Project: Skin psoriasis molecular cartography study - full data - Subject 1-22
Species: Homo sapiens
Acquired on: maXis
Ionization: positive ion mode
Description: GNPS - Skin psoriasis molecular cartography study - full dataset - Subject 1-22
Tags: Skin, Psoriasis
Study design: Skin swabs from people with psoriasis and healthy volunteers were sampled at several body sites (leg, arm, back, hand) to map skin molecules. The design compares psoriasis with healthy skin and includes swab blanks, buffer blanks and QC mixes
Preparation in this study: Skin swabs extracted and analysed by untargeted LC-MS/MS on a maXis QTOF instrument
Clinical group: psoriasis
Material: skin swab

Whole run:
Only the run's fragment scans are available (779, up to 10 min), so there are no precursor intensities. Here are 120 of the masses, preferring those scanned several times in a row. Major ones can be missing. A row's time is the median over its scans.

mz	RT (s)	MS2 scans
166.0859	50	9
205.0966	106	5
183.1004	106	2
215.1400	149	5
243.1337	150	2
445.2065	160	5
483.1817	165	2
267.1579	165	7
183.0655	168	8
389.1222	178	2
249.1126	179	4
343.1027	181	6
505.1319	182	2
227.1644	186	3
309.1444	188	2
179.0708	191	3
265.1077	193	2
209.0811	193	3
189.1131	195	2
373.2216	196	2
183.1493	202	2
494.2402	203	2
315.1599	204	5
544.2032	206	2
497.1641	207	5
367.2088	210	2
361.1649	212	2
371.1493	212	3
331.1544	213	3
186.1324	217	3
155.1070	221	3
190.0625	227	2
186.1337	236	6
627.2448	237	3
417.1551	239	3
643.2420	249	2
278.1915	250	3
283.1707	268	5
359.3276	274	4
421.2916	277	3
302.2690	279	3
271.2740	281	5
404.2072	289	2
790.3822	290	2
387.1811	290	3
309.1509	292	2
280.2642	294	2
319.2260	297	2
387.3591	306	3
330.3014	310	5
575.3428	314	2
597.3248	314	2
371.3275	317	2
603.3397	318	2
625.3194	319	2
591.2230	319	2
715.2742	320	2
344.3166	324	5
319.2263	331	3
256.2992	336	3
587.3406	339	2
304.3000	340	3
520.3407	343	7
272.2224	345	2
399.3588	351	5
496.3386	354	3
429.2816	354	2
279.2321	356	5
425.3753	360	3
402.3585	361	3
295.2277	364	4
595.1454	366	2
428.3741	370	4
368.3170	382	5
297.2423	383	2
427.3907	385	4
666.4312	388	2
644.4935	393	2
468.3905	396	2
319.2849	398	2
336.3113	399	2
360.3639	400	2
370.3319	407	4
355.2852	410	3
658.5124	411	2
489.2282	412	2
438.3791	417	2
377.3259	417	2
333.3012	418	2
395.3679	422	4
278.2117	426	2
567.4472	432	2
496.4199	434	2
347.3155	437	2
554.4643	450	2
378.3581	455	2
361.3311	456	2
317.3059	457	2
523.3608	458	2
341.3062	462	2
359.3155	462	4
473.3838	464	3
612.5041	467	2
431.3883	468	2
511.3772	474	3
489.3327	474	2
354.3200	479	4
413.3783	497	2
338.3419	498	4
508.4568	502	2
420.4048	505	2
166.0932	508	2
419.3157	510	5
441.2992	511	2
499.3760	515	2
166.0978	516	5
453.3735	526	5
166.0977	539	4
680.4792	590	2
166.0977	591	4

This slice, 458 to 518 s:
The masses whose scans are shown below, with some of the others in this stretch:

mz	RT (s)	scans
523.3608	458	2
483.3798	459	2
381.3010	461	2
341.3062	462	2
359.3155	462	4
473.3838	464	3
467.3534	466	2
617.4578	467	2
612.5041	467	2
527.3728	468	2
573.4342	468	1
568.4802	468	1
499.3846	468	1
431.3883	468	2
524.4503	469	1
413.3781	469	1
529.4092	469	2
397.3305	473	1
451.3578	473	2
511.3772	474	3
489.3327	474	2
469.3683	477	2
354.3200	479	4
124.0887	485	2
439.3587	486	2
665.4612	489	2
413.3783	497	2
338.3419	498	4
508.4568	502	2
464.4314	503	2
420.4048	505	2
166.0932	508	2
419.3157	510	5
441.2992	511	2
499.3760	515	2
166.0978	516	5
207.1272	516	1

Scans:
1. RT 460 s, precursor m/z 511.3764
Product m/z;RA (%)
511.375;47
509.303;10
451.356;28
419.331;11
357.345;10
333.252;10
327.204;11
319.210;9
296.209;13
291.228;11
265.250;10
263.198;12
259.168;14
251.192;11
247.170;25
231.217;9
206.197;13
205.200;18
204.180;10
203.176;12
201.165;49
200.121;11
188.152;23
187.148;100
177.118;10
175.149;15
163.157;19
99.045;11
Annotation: Best ion formula, uncertain: C33H51O4+.
Peak assignments: 99.045 C5H7O2+; 187.148 C14H19+; 200.121 C14H16O+•; 201.165 C15H21+; 247.170 C16H23O2+; 259.168 C17H23O2+; 419.331 C30H43O+ (loss of C3H8O3); 451.356 C31H47O2+ (loss of C2H4O2); 511.375 C33H51O4+ (precursor)

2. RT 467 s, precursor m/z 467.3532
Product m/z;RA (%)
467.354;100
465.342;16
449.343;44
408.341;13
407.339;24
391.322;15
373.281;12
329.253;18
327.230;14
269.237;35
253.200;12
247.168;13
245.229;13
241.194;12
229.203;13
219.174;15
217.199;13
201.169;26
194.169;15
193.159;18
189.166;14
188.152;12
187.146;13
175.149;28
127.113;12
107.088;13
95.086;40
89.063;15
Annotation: Best ion formula, uncertain: C31H47O3+. Some main peaks are unassigned, so the spectrum may be mixed.

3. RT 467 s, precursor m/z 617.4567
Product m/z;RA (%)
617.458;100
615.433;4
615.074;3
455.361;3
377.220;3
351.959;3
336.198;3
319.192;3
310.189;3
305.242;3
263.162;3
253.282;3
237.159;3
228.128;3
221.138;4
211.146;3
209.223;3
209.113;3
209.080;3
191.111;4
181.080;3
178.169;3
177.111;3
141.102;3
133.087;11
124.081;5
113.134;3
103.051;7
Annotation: Best ion formula, uncertain: C32H66NaO9+. This ion alone may not settle the call.

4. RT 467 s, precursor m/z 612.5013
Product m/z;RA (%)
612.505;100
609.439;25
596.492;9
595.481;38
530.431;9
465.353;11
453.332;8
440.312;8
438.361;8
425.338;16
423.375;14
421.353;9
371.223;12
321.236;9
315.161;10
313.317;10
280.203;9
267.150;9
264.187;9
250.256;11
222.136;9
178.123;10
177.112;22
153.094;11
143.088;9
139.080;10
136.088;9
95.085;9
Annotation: Best ion formula, uncertain: C32H70NO9+. This scan alone may not settle the call.

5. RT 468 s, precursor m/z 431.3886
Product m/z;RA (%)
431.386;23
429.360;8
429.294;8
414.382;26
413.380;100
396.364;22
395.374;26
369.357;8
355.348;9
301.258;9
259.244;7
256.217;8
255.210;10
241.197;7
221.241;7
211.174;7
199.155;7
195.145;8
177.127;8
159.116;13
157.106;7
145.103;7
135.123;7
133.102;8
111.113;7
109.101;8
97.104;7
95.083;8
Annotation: Best ion formula, uncertain: C29H51O2+.
Peak assignments: 109.101 C8H13+; 133.102 C10H13+; 159.116 C12H15+; 177.127 C12H17O+; 413.380 C29H49O+ (loss of H2O); 431.386 C29H51O2+ (precursor)

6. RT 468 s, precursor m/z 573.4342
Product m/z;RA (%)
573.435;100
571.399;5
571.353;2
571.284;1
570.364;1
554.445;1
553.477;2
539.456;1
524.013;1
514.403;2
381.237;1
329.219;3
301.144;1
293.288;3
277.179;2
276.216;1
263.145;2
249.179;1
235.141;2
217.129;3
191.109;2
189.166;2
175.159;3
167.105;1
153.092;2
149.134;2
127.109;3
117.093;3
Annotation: Best ion formula, uncertain: C30H62NaO8+. This ion alone may not settle the call.

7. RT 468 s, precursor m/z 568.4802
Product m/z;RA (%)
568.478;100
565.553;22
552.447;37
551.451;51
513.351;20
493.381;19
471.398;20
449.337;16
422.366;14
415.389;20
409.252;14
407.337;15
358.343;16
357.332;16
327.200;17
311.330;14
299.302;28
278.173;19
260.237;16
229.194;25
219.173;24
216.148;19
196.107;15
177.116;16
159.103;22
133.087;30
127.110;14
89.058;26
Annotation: The ion is C30H66NO8+. This scan alone may not settle the call.

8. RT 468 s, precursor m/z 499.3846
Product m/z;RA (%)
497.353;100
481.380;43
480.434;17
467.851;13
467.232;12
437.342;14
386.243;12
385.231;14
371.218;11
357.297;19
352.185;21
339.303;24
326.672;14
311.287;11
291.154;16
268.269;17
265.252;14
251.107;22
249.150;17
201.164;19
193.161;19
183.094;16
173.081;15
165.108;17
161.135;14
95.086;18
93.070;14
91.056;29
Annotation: Low-mass fragments fit 95.086 C7H11+, 93.070 C7H9+.

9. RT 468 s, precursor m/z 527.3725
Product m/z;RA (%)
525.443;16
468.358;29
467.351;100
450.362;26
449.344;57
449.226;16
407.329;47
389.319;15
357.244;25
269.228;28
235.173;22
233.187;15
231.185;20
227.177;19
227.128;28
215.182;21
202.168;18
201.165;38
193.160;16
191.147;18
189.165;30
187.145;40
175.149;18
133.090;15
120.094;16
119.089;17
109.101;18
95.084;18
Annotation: Best ion formula, uncertain: C33H51O5+. Likely class: Prenol lipids.
Possible structures for C33H50O5 [M+H]+ (probability): COC(=O)C12CCC(C)(C)CC1C1=CCC3C4(C)CC(OC(C)=O)C(=O)C(C)(C)C4CCC3(C)C1(C)CC2 0.15; COC(=O)C12CCC(C)(C)CC1C1=CCC3C4(C)CCC(=O)C(C)(COC(C)=O)C4CCC3(C)C1(C)CC2 0.05; COC(=O)C1(C)CCC2(C)CCC3(C)C(=C2C1)CC1C(=O)C2(C)CCC(OC(C)=O)C(C)(C)C2CCC13C 0.04; COC(=O)C12CCC(C)(C)CC1C1=CCC3C4(C)CCC(=O)C(C)(C)C4CCC3(C)C1(COC(C)=O)CC2 0.03; something else 0.73
Peak assignments: 95.084 C7H11+; 109.101 C8H13+; 120.094 C9H12+•; 175.149 C13H19+; 189.165 C14H21+; 201.165 C15H21+; 227.128 C12H19O4+; 227.177 C17H23+; 269.228 C20H29+; 357.244 C23H33O3+ (loss of C10H18O2); 389.319 C29H41+ (loss of C4H10O5); 407.329 C29H43O+ (loss of C4H8O4); 449.344 C31H45O2+ (loss of C2H6O3); 467.351 C31H47O3+ (loss of C2H4O2); 468.358 C31H48O3+•

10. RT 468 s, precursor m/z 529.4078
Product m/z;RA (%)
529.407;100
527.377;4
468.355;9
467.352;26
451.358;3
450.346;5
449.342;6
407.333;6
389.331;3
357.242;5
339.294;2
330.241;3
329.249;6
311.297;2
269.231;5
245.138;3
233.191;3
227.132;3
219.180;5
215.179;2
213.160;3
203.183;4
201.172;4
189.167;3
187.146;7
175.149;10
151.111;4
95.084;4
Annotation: The ion is C28H58NaO7+. This ion alone may not settle the call.

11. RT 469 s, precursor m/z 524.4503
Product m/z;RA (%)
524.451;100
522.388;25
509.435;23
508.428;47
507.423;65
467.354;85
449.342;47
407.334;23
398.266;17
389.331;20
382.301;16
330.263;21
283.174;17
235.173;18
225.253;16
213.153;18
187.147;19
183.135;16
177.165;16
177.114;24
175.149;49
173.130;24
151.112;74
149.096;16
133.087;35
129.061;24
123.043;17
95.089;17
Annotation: The ion is C28H62NO7+. This scan alone may not settle the call.

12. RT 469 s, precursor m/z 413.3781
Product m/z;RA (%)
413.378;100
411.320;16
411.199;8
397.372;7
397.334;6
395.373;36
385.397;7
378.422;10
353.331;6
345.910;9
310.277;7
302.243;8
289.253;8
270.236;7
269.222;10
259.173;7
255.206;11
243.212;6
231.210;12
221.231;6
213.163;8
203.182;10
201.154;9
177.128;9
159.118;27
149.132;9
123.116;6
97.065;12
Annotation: Best ion formula, uncertain: C29H49O+.

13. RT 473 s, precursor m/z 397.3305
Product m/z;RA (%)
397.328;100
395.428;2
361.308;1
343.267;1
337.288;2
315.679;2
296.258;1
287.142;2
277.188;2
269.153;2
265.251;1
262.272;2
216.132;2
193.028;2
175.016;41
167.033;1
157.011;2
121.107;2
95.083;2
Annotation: Best ion formula, uncertain: C22H46NaO4+. This ion alone may not settle the call.

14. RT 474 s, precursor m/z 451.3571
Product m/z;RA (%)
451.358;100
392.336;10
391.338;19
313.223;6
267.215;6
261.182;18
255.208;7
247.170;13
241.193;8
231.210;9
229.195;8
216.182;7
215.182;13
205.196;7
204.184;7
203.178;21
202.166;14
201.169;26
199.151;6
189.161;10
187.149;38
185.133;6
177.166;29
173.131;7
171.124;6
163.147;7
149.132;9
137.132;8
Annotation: The ion is C31H47O2+. This scan alone may not settle the call.

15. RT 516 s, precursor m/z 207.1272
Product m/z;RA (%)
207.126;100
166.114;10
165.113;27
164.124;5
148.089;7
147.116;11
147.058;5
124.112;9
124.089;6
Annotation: Unknown.

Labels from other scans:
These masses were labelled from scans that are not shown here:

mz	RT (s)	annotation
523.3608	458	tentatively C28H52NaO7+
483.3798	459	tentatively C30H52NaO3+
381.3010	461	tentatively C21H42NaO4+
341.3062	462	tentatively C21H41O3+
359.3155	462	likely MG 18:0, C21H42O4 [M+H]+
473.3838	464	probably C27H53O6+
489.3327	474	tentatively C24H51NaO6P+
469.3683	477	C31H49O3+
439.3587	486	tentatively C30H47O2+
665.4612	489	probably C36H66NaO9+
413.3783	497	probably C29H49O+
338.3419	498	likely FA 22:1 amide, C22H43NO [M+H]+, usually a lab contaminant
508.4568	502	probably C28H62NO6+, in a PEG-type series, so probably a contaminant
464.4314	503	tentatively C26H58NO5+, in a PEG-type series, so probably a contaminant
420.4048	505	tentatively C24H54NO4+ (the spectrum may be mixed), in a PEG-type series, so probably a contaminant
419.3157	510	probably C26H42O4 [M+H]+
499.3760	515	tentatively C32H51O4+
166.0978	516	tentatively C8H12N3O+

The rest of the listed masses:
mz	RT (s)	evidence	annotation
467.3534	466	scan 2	tentatively C31H47O3+ (the spectrum may be mixed)
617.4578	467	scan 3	tentatively C32H66NaO9+
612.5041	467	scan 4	tentatively C32H70NO9+
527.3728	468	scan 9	tentatively C33H51O5+
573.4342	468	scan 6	tentatively C30H62NaO8+
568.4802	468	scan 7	probably C30H66NO8+
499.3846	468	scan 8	no label
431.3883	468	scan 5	tentatively C29H51O2+
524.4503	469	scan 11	probably C28H62NO7+
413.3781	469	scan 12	tentatively C29H49O+
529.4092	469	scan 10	probably C28H58NaO7+
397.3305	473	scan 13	tentatively C22H46NaO4+
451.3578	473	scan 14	probably C31H47O2+
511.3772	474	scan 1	tentatively C33H51O4+
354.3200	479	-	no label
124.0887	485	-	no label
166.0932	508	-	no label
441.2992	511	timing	probably [M+Na]+ of the molecule that gives 419.3157 (C26H42O4)
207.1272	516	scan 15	no label

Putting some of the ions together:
- At 510 s, 2 masses probably come from one molecule, C26H42O4: 419.3157 [M+H]+ and 441.2992 [M+Na]+.